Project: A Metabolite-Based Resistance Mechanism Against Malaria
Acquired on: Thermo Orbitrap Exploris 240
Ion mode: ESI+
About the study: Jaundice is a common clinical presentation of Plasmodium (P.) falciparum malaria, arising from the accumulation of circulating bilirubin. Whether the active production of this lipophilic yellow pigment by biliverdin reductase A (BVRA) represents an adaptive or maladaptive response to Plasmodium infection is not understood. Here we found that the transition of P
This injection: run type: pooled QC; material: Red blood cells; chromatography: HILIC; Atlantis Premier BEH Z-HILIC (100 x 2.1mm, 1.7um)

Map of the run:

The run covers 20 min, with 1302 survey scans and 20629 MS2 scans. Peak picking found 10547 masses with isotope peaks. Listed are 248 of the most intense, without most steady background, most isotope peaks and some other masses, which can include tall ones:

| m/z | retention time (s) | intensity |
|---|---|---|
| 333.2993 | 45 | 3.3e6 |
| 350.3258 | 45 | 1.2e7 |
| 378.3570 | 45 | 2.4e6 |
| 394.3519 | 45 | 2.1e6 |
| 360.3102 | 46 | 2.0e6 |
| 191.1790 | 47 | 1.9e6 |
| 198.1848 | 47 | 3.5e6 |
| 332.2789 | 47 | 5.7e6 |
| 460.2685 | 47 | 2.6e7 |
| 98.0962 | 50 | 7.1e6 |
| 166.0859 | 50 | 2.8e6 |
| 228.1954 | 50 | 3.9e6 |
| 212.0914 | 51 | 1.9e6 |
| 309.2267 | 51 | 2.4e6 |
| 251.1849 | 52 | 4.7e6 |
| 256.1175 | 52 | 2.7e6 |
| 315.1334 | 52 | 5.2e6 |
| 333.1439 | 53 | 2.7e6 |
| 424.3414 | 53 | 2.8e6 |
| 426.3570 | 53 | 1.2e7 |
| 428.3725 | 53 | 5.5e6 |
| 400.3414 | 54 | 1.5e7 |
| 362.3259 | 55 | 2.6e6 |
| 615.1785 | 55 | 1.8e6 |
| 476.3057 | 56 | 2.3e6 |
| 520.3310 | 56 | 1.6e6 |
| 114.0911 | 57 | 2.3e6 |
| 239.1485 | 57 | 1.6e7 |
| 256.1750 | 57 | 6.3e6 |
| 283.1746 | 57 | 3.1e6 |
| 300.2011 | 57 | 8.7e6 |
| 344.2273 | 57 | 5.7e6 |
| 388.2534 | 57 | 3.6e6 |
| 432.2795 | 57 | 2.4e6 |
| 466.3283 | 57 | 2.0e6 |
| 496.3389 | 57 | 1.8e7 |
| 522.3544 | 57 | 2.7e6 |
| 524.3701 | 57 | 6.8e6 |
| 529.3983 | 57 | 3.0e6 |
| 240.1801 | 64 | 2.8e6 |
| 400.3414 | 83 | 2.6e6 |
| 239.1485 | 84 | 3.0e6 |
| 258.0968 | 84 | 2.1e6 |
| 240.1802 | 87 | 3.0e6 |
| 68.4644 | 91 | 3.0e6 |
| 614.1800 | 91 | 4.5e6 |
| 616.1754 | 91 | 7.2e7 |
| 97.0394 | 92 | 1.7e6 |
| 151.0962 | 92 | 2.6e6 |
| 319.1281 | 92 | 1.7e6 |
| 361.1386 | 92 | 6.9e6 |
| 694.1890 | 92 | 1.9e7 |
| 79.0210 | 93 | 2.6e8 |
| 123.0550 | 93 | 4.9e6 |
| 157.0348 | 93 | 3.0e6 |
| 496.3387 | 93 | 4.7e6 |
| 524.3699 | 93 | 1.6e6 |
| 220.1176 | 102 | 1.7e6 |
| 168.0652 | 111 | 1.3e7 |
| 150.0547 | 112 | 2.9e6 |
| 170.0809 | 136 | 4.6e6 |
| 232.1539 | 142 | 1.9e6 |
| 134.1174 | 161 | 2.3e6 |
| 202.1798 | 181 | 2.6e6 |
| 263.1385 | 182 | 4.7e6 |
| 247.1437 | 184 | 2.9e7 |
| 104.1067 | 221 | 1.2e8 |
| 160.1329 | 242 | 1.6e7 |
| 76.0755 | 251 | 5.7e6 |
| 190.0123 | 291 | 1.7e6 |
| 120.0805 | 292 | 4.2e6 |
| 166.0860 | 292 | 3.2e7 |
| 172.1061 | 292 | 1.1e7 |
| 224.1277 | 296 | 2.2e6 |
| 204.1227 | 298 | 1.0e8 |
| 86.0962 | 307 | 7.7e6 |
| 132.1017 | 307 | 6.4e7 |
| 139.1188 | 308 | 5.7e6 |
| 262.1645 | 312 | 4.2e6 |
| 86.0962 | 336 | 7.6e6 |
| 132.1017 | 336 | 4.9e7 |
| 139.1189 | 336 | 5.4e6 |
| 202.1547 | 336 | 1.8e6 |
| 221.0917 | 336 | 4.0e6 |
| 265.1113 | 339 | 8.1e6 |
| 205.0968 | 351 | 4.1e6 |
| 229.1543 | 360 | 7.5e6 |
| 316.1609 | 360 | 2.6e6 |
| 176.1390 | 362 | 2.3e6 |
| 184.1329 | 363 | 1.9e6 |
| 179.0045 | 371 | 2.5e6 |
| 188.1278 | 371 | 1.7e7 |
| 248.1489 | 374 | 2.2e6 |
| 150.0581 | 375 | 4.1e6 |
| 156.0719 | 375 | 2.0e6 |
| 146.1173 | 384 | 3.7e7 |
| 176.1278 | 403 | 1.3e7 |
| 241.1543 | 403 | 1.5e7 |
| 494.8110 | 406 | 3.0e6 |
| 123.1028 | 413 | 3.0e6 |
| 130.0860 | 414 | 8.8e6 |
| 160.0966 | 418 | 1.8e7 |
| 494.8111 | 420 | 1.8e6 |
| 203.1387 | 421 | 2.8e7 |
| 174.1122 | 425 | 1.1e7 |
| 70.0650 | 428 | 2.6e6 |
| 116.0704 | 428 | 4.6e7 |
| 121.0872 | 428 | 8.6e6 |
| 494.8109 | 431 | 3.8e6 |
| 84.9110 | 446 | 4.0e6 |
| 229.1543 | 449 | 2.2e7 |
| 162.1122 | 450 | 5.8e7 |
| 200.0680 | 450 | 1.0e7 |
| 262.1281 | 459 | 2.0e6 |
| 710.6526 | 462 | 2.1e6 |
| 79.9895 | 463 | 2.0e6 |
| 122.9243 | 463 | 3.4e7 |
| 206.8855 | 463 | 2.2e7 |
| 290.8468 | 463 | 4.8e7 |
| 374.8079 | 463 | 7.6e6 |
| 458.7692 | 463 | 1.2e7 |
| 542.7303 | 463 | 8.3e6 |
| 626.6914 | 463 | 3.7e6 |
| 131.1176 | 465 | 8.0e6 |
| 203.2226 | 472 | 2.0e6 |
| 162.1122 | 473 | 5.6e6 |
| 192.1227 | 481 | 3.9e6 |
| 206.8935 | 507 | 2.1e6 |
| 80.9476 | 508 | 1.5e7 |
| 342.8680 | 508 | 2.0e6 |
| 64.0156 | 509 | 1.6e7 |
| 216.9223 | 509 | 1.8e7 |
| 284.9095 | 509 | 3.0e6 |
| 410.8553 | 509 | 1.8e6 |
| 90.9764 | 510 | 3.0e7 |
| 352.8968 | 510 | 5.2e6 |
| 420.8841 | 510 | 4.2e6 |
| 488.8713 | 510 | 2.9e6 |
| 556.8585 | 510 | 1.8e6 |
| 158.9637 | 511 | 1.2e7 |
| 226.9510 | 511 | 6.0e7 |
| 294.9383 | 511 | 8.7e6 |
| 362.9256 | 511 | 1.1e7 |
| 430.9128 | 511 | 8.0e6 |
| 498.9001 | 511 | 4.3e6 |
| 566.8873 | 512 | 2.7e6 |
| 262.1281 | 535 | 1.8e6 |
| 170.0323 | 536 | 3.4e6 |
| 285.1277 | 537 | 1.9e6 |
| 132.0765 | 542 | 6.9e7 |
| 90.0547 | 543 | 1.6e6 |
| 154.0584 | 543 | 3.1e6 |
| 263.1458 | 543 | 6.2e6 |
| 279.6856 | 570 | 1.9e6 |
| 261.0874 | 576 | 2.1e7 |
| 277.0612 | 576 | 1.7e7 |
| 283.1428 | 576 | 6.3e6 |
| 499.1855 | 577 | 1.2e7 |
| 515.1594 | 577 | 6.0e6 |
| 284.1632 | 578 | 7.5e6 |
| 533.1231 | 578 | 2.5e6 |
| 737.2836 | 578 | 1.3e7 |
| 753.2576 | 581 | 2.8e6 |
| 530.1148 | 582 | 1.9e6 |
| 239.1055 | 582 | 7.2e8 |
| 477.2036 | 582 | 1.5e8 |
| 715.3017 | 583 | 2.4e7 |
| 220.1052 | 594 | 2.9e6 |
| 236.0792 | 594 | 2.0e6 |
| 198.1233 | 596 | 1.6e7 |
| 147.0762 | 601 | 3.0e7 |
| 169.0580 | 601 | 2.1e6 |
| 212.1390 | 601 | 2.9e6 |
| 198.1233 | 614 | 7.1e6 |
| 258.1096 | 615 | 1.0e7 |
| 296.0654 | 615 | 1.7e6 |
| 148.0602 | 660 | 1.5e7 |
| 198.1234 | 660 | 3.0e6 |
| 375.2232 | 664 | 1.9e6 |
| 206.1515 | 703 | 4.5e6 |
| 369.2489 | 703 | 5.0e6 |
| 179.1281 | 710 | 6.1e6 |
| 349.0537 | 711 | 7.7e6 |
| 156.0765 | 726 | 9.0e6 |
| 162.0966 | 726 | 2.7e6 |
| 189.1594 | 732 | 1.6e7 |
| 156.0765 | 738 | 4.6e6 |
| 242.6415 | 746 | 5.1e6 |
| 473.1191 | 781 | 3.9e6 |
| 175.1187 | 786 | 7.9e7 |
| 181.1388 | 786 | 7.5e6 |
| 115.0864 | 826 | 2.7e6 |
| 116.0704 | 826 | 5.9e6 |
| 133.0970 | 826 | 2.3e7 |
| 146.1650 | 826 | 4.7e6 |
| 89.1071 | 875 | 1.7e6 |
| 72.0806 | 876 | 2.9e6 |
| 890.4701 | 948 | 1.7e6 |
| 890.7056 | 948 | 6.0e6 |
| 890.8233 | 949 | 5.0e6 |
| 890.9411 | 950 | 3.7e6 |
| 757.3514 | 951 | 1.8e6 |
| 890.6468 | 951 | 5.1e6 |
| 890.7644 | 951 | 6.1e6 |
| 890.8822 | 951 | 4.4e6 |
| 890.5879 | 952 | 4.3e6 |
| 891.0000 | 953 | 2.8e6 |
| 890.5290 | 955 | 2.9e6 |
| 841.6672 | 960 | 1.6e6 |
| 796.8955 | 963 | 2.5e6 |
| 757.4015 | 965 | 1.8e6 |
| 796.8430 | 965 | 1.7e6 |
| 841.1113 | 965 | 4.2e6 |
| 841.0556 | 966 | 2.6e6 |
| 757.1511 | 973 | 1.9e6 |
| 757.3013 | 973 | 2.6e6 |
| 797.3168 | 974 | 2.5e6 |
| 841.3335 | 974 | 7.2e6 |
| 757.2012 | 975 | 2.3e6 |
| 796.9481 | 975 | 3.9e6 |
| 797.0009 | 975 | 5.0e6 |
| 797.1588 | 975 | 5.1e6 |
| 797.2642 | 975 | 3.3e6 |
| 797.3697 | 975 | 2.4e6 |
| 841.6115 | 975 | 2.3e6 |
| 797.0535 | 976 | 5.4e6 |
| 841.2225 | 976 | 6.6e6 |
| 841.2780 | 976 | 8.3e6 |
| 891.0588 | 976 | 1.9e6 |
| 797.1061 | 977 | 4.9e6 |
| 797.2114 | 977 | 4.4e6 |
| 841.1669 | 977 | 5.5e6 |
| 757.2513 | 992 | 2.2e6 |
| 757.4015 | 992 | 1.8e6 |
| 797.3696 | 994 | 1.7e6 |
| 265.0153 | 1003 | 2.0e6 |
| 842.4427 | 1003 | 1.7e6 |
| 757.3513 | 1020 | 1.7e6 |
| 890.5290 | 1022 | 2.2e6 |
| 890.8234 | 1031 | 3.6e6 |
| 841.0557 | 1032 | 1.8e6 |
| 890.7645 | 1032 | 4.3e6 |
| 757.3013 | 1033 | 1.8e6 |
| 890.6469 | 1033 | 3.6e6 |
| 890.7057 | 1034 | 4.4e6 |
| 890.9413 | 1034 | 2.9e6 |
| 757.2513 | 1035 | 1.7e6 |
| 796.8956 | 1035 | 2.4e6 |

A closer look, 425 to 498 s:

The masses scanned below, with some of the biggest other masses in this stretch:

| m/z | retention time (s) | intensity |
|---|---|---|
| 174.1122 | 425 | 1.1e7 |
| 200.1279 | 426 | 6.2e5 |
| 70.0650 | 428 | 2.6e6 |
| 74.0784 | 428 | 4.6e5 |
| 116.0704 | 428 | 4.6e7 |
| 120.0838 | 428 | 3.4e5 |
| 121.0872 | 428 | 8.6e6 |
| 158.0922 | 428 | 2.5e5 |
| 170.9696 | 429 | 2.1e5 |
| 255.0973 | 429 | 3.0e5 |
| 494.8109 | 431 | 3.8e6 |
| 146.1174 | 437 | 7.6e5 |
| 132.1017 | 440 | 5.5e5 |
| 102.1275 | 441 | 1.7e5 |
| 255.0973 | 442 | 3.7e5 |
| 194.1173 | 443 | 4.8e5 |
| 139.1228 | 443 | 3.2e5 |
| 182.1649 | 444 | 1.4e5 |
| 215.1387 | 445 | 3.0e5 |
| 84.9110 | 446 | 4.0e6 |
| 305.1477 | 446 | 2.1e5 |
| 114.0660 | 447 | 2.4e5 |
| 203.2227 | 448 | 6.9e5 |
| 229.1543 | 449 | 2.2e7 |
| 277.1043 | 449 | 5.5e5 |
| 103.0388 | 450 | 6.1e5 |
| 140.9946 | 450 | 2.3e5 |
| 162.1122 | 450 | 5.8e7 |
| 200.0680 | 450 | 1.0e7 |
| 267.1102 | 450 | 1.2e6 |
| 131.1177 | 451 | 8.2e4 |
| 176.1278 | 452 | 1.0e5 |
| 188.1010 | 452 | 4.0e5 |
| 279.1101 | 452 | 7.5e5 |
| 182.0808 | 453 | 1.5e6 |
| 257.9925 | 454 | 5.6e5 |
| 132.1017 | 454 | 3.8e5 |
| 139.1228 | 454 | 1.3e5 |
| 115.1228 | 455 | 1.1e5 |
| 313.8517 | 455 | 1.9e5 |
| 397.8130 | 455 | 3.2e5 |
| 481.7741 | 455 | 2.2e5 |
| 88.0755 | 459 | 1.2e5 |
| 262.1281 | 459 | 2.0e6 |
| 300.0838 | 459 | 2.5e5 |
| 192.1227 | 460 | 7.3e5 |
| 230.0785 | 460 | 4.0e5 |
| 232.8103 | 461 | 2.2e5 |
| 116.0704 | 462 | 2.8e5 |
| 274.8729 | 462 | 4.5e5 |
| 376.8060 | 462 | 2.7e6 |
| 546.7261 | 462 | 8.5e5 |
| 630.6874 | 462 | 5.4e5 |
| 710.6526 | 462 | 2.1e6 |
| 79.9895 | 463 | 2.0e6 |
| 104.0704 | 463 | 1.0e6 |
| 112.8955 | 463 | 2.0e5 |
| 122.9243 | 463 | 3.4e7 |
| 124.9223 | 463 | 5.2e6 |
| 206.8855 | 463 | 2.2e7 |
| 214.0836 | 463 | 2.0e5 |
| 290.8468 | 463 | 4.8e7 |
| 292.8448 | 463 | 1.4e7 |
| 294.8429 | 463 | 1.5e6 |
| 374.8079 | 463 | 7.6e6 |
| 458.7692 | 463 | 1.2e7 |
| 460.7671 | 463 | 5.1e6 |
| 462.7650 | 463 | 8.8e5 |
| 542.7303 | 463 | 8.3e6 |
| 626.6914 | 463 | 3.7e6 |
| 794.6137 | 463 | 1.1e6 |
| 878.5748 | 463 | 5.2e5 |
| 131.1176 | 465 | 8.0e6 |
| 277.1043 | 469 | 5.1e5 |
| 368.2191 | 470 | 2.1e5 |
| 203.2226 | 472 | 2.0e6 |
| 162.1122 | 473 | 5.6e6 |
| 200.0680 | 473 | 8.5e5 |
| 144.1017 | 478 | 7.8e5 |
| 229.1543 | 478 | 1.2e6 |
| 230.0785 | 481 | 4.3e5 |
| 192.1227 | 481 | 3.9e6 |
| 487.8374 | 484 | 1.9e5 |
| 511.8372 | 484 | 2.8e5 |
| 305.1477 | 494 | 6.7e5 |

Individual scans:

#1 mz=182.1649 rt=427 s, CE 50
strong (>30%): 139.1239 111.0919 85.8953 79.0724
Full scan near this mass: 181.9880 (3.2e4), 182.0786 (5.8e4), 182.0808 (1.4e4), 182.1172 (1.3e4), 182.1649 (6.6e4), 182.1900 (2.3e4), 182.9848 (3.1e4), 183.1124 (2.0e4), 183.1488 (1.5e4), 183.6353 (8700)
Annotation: Composition C10H20N3+; not identified further. A better scan would help confirm this. The spectrum may be mixed.

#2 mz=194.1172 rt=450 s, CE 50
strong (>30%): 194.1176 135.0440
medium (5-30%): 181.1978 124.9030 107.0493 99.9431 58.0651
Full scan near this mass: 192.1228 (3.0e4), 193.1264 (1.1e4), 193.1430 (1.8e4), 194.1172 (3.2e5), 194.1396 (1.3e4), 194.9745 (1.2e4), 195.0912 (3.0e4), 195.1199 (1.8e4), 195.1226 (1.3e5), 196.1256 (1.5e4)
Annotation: Mass differences fit C3H9N to 135.0440. By mass alone: 107.0493 C7H7O+, 58.0651 C3H8N+. No confident formula. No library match.

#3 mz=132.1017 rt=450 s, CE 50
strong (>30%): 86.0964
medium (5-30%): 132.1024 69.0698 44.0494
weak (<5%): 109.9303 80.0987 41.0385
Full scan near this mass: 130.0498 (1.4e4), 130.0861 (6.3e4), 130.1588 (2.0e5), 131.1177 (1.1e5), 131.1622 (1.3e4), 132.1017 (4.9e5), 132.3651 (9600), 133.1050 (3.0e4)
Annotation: Likely Leucine, CC(C)CC(N)C(=O)O or a close isomer (C6H13NO2, [M+H]+). (p = 0.82). Class: Carboxylic acids and derivatives.
Annotated peaks:
- m/z 44.0494 C2H6N+ (C4H8O2 lost)
- m/z 69.0698 C5H9+ (CH5NO2 lost)
- m/z 86.0964 C5H12N+ (CH2O2 lost)
- m/z 132.1024 precursor

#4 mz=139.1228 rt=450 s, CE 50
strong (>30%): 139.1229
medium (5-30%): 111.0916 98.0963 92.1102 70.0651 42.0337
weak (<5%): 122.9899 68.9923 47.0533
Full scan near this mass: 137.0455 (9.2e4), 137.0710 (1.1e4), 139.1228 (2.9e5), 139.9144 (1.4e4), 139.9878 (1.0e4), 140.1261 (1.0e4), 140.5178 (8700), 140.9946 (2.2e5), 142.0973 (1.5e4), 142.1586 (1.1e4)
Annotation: Composition C8H15N2+; not identified further. (p = 1.00).
Annotated peaks:
- m/z 42.0337 C2H4N+ (C6H11N lost)
- m/z 70.0651 C4H8N+ (C4H7N lost)
- m/z 98.0963 C6H12N+ (C2H3N lost)
- m/z 111.0916 C6H11N2+ (C2H4 lost)
- m/z 139.1229 precursor

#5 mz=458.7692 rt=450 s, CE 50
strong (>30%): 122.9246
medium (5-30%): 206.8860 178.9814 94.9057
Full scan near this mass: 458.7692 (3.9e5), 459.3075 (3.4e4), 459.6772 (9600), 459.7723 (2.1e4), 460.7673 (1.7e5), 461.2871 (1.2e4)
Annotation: Likely inorganic or metal-containing ion. (p = 0.65)

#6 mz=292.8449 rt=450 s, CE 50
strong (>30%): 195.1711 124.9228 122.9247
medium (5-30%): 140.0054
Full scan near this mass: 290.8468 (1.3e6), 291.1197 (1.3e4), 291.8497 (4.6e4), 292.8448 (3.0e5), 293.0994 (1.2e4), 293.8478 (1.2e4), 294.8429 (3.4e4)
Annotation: Likely inorganic or metal-containing ion. (p = 0.65)

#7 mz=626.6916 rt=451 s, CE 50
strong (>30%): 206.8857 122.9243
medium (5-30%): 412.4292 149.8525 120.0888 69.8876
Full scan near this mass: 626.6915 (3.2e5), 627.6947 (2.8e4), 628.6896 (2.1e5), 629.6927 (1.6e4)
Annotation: Likely inorganic or metal-containing ion. (p = 0.65)

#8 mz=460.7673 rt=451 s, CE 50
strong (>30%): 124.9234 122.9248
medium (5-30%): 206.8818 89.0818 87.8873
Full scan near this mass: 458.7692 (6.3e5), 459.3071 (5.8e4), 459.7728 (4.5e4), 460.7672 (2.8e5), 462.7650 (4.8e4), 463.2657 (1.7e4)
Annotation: Likely inorganic or metal-containing ion. (p = 0.65)

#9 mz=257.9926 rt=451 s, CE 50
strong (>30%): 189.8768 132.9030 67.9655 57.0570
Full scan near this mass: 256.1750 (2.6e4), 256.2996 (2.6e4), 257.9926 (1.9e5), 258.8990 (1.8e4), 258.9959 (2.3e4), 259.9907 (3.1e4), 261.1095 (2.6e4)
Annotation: Likely inorganic or metal-containing ion. (p = 0.65)

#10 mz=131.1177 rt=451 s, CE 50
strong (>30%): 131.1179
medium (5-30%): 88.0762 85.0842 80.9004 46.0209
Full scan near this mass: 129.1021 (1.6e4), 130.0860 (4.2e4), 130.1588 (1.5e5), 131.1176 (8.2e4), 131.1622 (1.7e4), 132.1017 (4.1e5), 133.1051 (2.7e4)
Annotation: C6H15N2O+; most likely C6H14N2O as [M+H]+. No structure assigned.

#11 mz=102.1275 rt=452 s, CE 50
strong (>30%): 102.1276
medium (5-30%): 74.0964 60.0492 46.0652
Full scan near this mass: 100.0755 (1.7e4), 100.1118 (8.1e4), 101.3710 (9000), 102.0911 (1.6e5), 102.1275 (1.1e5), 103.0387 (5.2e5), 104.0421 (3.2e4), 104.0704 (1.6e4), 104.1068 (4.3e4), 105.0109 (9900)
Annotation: C6H16N+; most likely C6H15N as [M+H]+. No structure assigned. (p = 0.78) Class: Organonitrogen compounds. The spectrum may be mixed.
Annotated peaks:
- m/z 46.0652 C2H8N+ (C4H8 lost)
- m/z 74.0964 C4H12N+ (C2H4 lost)
- m/z 102.1276 precursor
Possible structures for C6H15N [M+H]+ (probability):
- Triethylamine, CCN(CC)CC (0.49)
- hexylamine, CCCCCCN (0.06)
- none of these (0.45)

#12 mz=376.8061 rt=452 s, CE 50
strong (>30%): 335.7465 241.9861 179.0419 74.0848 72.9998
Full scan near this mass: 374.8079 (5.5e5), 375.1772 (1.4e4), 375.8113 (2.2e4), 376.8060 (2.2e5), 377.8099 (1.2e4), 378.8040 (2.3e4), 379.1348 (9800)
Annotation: Likely inorganic or metal-containing ion. A better scan would help confirm this. (p = 0.78)

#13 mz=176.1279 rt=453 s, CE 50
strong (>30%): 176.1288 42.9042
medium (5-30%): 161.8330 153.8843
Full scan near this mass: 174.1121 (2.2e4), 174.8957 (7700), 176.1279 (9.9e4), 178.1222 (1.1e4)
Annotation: Best ion formula, uncertain: C8H18NO3+.

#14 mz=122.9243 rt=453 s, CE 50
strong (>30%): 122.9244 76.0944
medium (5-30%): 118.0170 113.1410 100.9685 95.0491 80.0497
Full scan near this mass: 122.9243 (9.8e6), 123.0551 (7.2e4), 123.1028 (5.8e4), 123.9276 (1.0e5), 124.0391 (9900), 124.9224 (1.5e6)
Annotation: No confident formula. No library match.

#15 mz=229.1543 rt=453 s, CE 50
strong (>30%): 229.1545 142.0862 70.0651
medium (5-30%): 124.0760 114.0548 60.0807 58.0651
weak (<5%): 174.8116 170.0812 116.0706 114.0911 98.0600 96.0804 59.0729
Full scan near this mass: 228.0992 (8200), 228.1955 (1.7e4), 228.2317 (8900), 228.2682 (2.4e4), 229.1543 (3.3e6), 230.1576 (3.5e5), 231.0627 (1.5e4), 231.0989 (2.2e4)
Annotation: [M]+ of C11H21N2O3, probably Tmap, CC(C(=O)N1CCCC1C(=O)[O-])[N+](C)(C)C. (p = 0.70). Class: Carboxylic acids and derivatives.
Annotated peaks:
- m/z 58.0651 C3H8N+ (C8H13NO3 lost)
- m/z 60.0807 C3H10N+ protonated trimethylamine
- m/z 70.0651 C4H8N+ pyrrolinium (proline/pyrrolidine immonium)
- m/z 96.0804 C6H10N+ (C5H11NO3 lost)
- m/z 114.0548 C5H8NO2+ (C6H13NO lost)
- m/z 114.0911 C6H12NO+ (C5H9NO2 lost)
- m/z 116.0706 C5H10NO2+ (C6H11NO lost)
- m/z 124.0760 C7H10NO+ (C4H11NO2 lost)
- m/z 142.0862 C7H12NO2+ (C4H9NO lost)
- m/z 229.1545 precursor
Possible structures for C11H20N2O3 [M]+ (probability):
- Tmap, CC(C(=O)N1CCCC1C(=O)[O-])[N+](C)(C)C (0.70)
- none of these (0.30)

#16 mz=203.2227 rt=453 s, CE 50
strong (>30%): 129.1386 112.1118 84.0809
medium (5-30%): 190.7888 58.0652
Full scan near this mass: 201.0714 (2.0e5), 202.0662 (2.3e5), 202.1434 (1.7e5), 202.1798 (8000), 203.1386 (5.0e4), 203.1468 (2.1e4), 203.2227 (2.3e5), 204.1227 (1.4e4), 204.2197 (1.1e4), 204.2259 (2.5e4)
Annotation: Spermine, NCCCNCCCCNCCCN; C10H26N4, [M+H]+. No standard was run. (p = 0.92). Class: Organonitrogen compounds.
Annotated peaks:
- m/z 58.0652 C3H8N+ (C7H19N3 lost)
- m/z 84.0809 C5H10N+
- m/z 129.1386 C7H17N2+ from *CCCCNCCCN
Possible structures for C10H26N4 [M+H]+ (probability):
- Spermine, NCCCNCCCCNCCCN (0.92)
- none of these (0.08)

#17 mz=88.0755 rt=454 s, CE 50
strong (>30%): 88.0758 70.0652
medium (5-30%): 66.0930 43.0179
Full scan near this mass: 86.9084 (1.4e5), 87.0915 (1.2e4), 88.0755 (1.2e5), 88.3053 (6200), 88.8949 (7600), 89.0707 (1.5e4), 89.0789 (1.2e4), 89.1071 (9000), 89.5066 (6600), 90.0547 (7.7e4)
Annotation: C4H10NO+; most likely C4H9NO as [M+H]+. No structure assigned. (p = 0.74).
Annotated peaks:
- m/z 43.0179 C2H3O+ (C2H7N lost)
- m/z 70.0652 C4H8N+ (H2O lost)
- m/z 88.0758 precursor
Possible structures for C4H9NO [M+H]+ (probability):
- 3-aminobut-3-en-2-ol, C=C(N)C(C)O (0.13)
- 2-(1-Aziridinyl)ethanol, OCCN1CC1 (0.07)
- (1-methylaziridin-2-yl)methanol, CN1CC1CO (0.04)
- none of these (0.76)

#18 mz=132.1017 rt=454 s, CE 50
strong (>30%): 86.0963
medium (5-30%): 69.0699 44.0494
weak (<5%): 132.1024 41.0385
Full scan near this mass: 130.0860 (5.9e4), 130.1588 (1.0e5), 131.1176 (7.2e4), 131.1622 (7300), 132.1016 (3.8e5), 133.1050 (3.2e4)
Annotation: Likely Leucine, CC(C)CC(N)C(=O)O or a close isomer (C6H13NO2, [M+H]+). (p = 0.83). Class: Carboxylic acids and derivatives.
Annotated peaks:
- m/z 44.0494 C2H6N+ (C4H8O2 lost)
- m/z 69.0699 C5H9+ (CH5NO2 lost)
- m/z 86.0963 C5H12N+ (CH2O2 lost)
- m/z 132.1024 precursor

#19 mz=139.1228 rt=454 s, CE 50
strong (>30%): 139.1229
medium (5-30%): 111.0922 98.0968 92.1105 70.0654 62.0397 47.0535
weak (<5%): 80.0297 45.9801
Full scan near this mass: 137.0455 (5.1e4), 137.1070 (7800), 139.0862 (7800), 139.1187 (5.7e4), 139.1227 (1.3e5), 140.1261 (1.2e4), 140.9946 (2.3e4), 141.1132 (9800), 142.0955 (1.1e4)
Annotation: Composition C8H15N2+; not identified further. A better scan would help confirm this.

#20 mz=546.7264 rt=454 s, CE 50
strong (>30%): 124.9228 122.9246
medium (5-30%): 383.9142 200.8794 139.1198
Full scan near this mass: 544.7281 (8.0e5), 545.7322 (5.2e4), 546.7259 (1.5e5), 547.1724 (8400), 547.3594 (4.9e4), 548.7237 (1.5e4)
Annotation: Likely inorganic or metal-containing ion. (p = 0.65)

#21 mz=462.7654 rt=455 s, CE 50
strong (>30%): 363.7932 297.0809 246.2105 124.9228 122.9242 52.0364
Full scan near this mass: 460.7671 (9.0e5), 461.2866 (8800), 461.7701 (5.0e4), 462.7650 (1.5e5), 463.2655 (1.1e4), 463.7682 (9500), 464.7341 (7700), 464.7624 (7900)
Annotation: Likely inorganic or metal-containing ion. A better scan would help confirm this. (p = 0.78)

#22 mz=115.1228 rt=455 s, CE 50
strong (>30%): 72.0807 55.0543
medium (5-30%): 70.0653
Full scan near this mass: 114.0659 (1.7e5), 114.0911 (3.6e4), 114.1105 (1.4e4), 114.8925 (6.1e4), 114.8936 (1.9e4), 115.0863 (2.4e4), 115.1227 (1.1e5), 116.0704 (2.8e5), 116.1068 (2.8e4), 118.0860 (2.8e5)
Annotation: C6H15N2+; most likely C6H14N2 as [M+H]+. No structure assigned. (p = 0.74).
Annotated peaks:
- m/z 55.0543 C4H7+ (C2H8N2 lost)
- m/z 70.0653 C4H8N+ (C2H7N lost)
- m/z 72.0807 C4H10N+ (C2H5N lost)
Possible structures for C6H14N2 [M+H]+ (probability):
- 2,4,5-trimethylimidazolidine, CC1NC(C)C(C)N1 (0.05)
- 2-methyl-1,3-diazepane, CC1NCCCCN1 (0.04)
- N'-ethenylbutane-1,4-diamine, C=CNCCCCN (0.04)
- 2-(aziridin-1-yl)-2-methylpropan-1-amine, CC(C)(CN)N1CC1 (0.03)
- none of these (0.84)

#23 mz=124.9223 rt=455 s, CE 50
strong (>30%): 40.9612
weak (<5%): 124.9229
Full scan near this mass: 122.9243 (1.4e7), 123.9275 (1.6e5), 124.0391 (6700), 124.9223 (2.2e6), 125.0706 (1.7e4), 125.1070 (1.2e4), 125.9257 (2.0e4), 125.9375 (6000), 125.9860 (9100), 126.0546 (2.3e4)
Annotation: Likely inorganic or metal-containing ion. (p = 0.65)

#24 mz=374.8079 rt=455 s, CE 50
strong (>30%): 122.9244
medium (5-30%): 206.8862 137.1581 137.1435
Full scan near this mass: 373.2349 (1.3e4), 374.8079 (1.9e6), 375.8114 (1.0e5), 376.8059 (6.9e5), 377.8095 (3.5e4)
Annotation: Likely inorganic or metal-containing ion. (p = 0.65)

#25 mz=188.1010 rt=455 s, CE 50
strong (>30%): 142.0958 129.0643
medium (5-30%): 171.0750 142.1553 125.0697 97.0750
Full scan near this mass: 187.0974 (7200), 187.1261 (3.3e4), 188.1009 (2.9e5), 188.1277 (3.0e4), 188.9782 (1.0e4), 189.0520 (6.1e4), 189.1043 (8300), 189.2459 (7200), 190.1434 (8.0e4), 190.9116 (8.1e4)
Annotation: Mass differences fit NH3 to 171.0750, CH2O2 to 142.0958. No confident formula. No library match.

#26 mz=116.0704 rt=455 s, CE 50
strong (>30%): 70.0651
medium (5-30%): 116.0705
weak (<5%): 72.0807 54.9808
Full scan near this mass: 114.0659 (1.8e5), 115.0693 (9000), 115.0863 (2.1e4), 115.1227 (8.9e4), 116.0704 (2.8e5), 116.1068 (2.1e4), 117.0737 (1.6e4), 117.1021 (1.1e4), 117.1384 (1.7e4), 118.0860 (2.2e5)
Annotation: C5H10NO2+; most likely C5H9NO2 as [M+H]+. No structure assigned. (p = 0.78). Class: Carboxylic acids and derivatives.
Annotated peaks:
- m/z 70.0651 C4H8N+ (CH2O2 lost)
- m/z 116.0705 precursor
Possible structures for C5H9NO2 [M+H]+ (probability):
- Proline, O=C(O)C1CCCN1 (0.36)
- none of these (0.64)

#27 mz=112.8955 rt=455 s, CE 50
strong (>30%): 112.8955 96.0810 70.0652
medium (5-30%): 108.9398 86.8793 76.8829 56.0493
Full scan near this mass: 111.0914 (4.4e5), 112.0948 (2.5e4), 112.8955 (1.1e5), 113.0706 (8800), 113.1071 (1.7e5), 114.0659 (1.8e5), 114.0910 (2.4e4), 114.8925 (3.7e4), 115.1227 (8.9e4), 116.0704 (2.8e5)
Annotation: No confident formula. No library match. The spectrum may be mixed.

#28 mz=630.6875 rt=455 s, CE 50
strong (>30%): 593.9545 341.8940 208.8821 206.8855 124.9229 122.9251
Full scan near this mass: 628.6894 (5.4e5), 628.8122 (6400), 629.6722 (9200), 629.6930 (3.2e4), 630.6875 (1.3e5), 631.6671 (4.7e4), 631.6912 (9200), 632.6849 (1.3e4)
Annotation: Likely inorganic or metal-containing ion. (p = 0.80)

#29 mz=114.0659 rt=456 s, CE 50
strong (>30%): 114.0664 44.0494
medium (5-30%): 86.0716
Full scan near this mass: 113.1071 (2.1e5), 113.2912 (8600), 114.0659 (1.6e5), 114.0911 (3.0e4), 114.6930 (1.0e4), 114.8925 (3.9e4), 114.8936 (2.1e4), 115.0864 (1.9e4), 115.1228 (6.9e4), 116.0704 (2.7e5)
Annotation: [M+H]+ of C4H7N3O, probably Creatinine, CN1CC(=O)NC1=N. (p = 0.85).
Annotated peaks:
- m/z 44.0494 C2H6N+ (C2H2N2O lost)
- m/z 86.0716 C3H8N3+ (CO lost)
- m/z 114.0664 precursor
Possible structures for C4H7N3O [M+H]+ (probability):
- Creatinine, CN1CC(=O)NC1=N (0.85)
- none of these (0.15)

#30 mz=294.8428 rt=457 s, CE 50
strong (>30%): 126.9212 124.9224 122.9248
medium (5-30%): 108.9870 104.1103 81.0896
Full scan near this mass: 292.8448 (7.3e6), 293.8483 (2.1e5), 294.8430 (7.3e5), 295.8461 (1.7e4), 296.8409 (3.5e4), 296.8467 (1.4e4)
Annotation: Likely inorganic or metal-containing ion. (p = 0.80)

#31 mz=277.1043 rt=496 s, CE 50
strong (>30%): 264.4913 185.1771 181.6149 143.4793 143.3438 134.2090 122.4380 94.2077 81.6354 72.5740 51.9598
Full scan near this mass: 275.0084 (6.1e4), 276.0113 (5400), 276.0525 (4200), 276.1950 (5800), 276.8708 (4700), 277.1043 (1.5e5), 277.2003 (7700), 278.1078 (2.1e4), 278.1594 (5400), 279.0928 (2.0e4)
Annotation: Best ion formula, uncertain: C10H22KO6+. Another ion of the same compound would help confirm this. Some main peaks are unassigned, so the spectrum may be mixed.

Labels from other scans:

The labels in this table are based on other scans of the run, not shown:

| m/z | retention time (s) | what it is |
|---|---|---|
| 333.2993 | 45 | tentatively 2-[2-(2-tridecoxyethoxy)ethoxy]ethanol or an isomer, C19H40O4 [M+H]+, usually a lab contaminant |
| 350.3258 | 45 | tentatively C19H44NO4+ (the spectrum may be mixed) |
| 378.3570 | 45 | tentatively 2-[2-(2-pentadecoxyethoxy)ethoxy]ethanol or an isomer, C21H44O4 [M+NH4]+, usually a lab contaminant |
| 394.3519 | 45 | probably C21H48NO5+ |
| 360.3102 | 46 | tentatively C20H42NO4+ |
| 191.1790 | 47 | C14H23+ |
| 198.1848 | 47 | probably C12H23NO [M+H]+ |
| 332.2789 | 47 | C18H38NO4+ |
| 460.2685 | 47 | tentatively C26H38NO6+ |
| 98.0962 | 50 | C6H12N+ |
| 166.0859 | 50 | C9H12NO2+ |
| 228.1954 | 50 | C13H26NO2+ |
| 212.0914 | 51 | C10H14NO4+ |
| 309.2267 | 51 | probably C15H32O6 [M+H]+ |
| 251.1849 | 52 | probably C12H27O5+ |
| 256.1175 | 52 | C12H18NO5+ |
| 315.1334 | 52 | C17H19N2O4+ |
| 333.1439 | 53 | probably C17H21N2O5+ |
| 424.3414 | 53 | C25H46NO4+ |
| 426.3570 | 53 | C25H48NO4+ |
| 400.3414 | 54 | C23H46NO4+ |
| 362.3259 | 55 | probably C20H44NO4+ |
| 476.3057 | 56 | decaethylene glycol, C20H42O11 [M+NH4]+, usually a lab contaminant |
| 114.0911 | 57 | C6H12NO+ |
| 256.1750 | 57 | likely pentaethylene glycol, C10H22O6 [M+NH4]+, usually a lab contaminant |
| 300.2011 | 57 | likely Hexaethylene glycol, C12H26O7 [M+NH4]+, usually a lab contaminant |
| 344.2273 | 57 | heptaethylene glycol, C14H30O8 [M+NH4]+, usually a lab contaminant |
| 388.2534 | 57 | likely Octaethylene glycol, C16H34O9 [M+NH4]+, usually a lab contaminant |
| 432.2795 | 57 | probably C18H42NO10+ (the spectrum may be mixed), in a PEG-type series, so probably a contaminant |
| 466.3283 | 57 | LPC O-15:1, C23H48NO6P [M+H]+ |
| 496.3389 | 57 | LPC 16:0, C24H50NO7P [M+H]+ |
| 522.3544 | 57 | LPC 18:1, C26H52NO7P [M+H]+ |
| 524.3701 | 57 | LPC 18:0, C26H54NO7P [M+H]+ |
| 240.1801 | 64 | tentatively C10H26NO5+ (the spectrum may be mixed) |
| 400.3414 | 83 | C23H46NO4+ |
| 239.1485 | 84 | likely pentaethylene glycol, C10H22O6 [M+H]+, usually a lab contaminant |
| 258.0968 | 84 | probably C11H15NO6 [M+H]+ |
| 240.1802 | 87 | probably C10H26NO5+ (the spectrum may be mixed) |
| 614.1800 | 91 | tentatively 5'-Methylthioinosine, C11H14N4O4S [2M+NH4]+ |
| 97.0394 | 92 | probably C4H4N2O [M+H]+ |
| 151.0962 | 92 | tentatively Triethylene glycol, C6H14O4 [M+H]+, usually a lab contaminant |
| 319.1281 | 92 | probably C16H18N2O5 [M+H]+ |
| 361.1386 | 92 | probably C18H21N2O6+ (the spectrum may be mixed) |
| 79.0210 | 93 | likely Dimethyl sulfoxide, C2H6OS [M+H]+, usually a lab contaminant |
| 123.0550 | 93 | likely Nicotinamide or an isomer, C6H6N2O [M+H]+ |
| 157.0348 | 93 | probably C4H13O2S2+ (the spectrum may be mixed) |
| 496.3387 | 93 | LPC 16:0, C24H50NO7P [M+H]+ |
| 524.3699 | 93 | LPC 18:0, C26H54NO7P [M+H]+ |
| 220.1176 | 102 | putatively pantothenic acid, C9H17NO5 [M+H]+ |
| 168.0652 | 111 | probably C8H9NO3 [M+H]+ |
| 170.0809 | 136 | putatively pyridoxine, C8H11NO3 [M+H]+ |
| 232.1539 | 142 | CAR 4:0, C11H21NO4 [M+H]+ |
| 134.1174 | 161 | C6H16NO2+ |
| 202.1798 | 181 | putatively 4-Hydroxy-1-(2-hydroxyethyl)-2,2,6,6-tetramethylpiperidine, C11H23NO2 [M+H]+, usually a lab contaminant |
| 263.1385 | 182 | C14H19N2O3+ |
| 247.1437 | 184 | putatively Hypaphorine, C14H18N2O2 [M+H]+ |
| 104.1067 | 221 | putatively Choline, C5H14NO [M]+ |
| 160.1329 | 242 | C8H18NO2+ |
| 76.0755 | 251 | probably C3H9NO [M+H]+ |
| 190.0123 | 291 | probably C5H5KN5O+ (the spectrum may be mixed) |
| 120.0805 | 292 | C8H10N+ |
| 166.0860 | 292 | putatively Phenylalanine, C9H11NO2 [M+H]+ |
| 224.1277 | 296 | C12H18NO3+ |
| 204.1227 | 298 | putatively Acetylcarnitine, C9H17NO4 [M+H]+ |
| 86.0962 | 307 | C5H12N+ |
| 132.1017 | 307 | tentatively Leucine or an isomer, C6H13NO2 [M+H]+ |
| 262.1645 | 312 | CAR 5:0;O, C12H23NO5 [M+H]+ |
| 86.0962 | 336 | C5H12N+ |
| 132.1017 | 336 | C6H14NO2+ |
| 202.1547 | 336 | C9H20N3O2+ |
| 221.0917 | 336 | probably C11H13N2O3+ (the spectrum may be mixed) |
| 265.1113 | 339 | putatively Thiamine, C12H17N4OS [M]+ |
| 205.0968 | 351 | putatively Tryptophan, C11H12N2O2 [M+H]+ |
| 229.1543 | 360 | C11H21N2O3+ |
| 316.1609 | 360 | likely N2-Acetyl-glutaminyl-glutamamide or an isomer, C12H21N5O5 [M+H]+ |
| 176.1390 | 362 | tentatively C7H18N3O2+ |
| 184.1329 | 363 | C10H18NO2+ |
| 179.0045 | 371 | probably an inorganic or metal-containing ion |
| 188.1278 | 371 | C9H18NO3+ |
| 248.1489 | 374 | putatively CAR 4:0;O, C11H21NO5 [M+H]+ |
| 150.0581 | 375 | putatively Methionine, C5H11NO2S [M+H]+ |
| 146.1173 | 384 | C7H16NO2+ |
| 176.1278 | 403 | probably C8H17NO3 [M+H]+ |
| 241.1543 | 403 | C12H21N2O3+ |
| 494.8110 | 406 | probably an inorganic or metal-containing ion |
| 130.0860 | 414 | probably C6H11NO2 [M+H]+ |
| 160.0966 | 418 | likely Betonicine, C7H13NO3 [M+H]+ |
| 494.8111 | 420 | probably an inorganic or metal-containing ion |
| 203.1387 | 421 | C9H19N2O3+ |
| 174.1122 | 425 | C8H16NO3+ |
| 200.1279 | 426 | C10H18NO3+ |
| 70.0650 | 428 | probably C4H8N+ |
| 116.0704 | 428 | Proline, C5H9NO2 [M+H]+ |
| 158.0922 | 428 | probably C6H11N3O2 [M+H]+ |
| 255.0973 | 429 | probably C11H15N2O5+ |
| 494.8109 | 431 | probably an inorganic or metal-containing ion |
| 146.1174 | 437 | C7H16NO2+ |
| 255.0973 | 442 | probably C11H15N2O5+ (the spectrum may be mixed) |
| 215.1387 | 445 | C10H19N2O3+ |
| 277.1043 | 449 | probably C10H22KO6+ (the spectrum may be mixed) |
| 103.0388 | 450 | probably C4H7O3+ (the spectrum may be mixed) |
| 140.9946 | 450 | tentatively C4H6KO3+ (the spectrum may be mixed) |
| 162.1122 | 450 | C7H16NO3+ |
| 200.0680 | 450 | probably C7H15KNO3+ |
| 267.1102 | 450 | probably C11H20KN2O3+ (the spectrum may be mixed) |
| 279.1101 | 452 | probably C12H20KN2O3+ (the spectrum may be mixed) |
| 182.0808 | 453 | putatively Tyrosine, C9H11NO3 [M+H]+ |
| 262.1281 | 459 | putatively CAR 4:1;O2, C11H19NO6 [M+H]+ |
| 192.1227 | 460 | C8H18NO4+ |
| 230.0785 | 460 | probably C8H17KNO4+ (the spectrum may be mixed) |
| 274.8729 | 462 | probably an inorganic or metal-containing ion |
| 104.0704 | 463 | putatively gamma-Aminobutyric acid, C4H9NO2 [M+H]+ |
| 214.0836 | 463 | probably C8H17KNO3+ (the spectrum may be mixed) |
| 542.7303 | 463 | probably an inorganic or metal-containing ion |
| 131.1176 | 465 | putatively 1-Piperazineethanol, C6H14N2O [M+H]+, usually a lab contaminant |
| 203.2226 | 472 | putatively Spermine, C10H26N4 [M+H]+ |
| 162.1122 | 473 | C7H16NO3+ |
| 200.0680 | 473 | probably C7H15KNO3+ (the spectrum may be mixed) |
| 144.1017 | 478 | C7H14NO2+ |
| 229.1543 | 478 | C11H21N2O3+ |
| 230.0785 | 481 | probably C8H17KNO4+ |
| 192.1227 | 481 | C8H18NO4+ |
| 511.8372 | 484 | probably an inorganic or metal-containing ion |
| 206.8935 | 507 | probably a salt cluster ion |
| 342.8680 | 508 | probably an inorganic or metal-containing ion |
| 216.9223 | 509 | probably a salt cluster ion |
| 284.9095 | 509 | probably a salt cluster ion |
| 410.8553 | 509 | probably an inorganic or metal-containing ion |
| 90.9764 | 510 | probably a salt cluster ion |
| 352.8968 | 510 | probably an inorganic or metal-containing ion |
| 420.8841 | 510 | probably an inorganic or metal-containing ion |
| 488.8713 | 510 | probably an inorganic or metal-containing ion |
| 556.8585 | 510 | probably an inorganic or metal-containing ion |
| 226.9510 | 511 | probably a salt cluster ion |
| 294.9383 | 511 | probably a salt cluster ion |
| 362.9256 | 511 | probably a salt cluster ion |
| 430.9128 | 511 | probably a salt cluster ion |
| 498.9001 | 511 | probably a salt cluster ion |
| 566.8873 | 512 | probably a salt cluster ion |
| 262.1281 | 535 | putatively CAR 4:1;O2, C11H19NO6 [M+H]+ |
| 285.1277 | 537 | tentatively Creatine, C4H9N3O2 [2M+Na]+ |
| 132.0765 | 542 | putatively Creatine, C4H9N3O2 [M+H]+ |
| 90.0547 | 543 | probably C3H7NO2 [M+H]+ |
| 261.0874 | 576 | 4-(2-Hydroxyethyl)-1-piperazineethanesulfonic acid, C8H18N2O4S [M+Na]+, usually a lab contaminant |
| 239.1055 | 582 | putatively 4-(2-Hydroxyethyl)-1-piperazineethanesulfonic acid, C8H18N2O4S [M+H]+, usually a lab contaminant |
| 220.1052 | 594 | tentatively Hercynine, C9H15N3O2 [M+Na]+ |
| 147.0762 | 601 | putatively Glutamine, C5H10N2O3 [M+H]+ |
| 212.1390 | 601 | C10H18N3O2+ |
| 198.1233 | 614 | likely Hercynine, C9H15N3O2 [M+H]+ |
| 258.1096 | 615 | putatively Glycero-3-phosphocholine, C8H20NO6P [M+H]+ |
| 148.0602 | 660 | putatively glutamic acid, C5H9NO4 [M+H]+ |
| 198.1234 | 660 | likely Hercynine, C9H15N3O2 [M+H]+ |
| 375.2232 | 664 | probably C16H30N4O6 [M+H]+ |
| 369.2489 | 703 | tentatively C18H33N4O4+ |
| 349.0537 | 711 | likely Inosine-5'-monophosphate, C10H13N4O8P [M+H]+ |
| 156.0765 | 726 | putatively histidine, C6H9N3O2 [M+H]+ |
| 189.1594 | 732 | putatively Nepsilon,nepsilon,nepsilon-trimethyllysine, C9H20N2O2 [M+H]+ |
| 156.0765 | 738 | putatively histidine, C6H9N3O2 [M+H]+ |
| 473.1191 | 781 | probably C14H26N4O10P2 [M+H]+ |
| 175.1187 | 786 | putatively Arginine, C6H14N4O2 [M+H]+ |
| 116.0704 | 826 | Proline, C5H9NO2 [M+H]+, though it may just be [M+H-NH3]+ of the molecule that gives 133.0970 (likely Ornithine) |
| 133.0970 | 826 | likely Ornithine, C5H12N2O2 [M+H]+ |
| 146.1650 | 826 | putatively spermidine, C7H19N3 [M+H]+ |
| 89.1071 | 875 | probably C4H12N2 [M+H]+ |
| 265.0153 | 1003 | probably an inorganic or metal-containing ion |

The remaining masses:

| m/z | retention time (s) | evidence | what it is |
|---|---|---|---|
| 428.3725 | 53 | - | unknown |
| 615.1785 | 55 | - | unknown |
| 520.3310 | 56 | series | likely a PEG-type polymer or detergent, one of a series with steps of C2H4O |
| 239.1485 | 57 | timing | probably [M+H]+ of the molecule that gives 256.1750 (likely pentaethylene glycol), usually a lab contaminant |
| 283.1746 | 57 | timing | probably [M+H]+ of the molecule that gives 300.2011 (likely Hexaethylene glycol), usually a lab contaminant |
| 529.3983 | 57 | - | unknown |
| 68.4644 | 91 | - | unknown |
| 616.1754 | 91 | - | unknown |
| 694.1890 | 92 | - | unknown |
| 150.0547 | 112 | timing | probably [M+H-H2O]+ of the molecule that gives 168.0652 (C8H9NO3) |
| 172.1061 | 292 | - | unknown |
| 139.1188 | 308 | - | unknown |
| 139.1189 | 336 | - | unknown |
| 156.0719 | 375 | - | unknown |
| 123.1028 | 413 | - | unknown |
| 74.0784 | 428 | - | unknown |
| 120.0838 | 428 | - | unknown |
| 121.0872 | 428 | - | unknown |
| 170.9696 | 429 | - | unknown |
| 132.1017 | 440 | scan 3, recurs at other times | likely Leucine or an isomer, C6H13NO2 [M+H]+ (perhaps background, or a peak's tail) |
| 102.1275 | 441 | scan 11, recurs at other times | probably C6H15N [M+H]+ (the spectrum may be mixed) (perhaps background, or a peak's tail) |
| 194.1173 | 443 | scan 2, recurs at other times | unknown (perhaps background, or a peak's tail) |
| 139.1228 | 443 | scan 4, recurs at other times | C8H15N2+ (perhaps background, or a peak's tail) |
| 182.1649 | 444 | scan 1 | probably C10H20N3+ (the spectrum may be mixed) |
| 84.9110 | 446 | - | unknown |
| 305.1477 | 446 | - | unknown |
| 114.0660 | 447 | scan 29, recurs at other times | likely Creatinine, C4H7N3O [M+H]+ (perhaps background, or a peak's tail) |
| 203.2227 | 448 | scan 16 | Spermine, C10H26N4 [M+H]+ |
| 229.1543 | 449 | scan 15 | likely Tmap, C11H21N2O3 [M]+ |
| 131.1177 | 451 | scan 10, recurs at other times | probably C6H14N2O [M+H]+ (perhaps background, or a peak's tail) |
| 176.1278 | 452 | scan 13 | tentatively C8H18NO3+ |
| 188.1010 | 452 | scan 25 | unknown |
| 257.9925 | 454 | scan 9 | probably an inorganic or metal-containing ion |
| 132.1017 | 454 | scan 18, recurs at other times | likely Leucine or an isomer, C6H13NO2 [M+H]+ (perhaps background, or a peak's tail) |
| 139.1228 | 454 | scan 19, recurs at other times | probably C8H15N2+ (perhaps background, or a peak's tail) |
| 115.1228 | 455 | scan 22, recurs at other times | probably C6H14N2 [M+H]+ (perhaps background, or a peak's tail) |
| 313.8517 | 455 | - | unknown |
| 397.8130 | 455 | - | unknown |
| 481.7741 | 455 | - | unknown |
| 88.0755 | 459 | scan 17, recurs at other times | probably C4H9NO [M+H]+ (perhaps background, or a peak's tail) |
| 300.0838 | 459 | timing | probably [M+K]+ of the molecule that gives 262.1281 (putatively CAR 4:1;O2) |
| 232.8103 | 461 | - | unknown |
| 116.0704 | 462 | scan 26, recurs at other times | probably C5H9NO2 [M+H]+ (perhaps background, or a peak's tail) |
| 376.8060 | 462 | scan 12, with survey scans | probably an isotope peak of 374.8079 |
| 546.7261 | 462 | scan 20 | probably an inorganic or metal-containing ion |
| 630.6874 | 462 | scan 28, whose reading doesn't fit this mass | unknown |
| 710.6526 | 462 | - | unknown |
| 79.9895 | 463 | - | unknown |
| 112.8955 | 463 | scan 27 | unknown |
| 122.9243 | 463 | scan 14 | unknown |
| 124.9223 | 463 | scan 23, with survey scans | probably an isotope peak of 122.9243 |
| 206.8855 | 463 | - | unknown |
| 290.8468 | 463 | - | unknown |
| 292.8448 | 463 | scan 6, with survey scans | probably an isotope peak of 290.8468 |
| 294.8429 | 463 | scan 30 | probably an inorganic or metal-containing ion |
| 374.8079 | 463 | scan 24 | probably an inorganic or metal-containing ion |
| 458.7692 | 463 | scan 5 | probably an inorganic or metal-containing ion |
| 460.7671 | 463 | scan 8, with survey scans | probably an isotope peak of 458.7692 |
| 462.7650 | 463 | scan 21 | probably an inorganic or metal-containing ion |
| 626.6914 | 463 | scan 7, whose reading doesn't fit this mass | unknown |
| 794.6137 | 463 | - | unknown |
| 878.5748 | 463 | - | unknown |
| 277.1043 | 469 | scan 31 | tentatively C10H22KO6+ (the spectrum may be mixed) |
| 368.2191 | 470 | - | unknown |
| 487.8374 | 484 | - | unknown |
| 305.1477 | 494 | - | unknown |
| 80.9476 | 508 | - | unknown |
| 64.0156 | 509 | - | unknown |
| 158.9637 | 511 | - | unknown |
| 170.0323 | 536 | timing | probably [M+K]+ of the molecule that gives 285.1277 (tentatively Creatine) |
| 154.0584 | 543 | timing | probably [M+Na]+ of the molecule that gives 132.0765 (putatively Creatine) |
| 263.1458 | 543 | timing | probably [2M+H]+ of the molecule that gives 132.0765 (putatively Creatine) |
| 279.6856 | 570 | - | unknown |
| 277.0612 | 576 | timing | probably [M+K]+ of the molecule that gives 261.0874 (C8H18N2O4S), usually a lab contaminant |
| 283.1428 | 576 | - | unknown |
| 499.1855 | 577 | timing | probably [2M+Na]+ of the molecule that gives 261.0874 (C8H18N2O4S), usually a lab contaminant |
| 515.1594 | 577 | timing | probably [2M+K]+ of the molecule that gives 261.0874 (C8H18N2O4S), usually a lab contaminant |
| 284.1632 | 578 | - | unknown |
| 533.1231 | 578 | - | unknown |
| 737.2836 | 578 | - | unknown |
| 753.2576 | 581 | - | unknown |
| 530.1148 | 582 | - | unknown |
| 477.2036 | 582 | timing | probably [2M+H]+ of the molecule that gives 239.1055 (C8H18N2O4S), usually a lab contaminant |
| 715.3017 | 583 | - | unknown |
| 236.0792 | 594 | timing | probably [M+K]+ of the molecule that gives 220.1052 (tentatively Hercynine) |
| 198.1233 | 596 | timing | probably [M+H]+ of the molecule that gives 220.1052 (tentatively Hercynine) |
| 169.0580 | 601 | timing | probably [M+Na]+ of the molecule that gives 147.0762 (putatively Glutamine) |
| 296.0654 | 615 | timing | probably [M+K]+ of the molecule that gives 258.1096 (putatively Glycero-3-phosphocholine) |
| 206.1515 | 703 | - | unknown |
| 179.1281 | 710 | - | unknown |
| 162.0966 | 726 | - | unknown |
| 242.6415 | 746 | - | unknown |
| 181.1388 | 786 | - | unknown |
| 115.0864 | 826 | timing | probably [M+H-H2O]+ of the molecule that gives 133.0970 (likely Ornithine) |
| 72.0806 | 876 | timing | probably [M+H-NH3]+ of the molecule that gives 89.1071 (C4H12N2) |
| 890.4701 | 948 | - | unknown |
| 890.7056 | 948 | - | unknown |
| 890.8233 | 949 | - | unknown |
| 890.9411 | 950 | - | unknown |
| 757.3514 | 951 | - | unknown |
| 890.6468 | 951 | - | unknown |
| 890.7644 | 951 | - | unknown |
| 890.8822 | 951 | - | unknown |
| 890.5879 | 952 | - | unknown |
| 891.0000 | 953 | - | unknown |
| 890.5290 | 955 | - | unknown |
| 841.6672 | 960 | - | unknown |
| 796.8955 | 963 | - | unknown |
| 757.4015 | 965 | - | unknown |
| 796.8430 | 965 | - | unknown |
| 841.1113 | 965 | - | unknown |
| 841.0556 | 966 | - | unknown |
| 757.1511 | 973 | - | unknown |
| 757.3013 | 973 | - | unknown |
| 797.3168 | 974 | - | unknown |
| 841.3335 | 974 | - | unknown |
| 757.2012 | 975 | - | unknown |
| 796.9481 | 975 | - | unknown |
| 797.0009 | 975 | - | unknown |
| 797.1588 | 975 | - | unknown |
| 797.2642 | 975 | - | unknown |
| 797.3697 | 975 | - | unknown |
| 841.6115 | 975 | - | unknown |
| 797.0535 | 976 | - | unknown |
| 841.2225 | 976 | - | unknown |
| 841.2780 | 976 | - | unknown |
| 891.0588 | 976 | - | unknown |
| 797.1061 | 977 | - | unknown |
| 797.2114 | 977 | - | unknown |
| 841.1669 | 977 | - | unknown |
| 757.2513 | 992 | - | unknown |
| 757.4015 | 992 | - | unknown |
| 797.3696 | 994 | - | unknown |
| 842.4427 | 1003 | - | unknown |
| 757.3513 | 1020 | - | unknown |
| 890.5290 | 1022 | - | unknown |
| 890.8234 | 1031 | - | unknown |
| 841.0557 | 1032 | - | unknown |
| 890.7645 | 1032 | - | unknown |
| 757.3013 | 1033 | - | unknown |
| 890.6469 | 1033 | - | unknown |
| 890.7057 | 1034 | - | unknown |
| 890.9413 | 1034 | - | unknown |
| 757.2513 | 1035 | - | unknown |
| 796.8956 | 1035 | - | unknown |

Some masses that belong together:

- At 57 s, 2 masses probably come from one molecule, likely Hexaethylene glycol (C12H26O7), usually a lab contaminant: 300.2011 [M+NH4]+ and 283.1746 [M+H]+.
- At 57 s, 2 masses probably come from one molecule, likely pentaethylene glycol (C10H22O6), usually a lab contaminant: 256.1750 [M+NH4]+ and 239.1485 [M+H]+.
- At 111 s, 2 masses probably come from one molecule, C8H9NO3: 168.0652 [M+H]+ and 150.0547 [M+H-H2O]+.
- At 459 s, 2 masses probably come from one molecule, putatively CAR 4:1;O2 (C11H19NO6): 262.1281 [M+H]+ and 300.0838 [M+K]+.
- At 537 s, 2 masses probably come from one molecule, tentatively Creatine (C4H9N3O2): 285.1277 [2M+Na]+ and 170.0323 [M+K]+.
- At 542 s, 3 masses probably come from one molecule, putatively Creatine (C4H9N3O2): 132.0765 [M+H]+, 154.0584 [M+Na]+ and 263.1458 [2M+H]+.
- At 576 s, 4 masses probably come from one molecule, 4-(2-Hydroxyethyl)-1-piperazineethanesulfonic acid (C8H18N2O4S), usually a lab contaminant: 261.0874 [M+Na]+, 277.0612 [M+K]+, 499.1855 [2M+Na]+ and 515.1594 [2M+K]+.
- At 582 s, 2 masses probably come from one molecule, putatively 4-(2-Hydroxyethyl)-1-piperazineethanesulfonic acid (C8H18N2O4S), usually a lab contaminant: 239.1055 [M+H]+ and 477.2036 [2M+H]+.
- At 594 s, 3 masses probably come from one molecule, tentatively Hercynine (C9H15N3O2): 220.1052 [M+Na]+, 198.1233 [M+H]+ and 236.0792 [M+K]+.
- At 601 s, 2 masses probably come from one molecule, putatively Glutamine (C5H10N2O3): 147.0762 [M+H]+ and 169.0580 [M+Na]+.
- At 615 s, 2 masses probably come from one molecule, putatively Glycero-3-phosphocholine (C8H20NO6P): 258.1096 [M+H]+ and 296.0654 [M+K]+.
- At 826 s, 2 masses probably come from one molecule, likely Ornithine (C5H12N2O2): 133.0970 [M+H]+ and 115.0864 [M+H-H2O]+.
- At 875 s, 2 masses probably come from one molecule, C4H12N2: 89.1071 [M+H]+ and 72.0806 [M+H-NH3]+.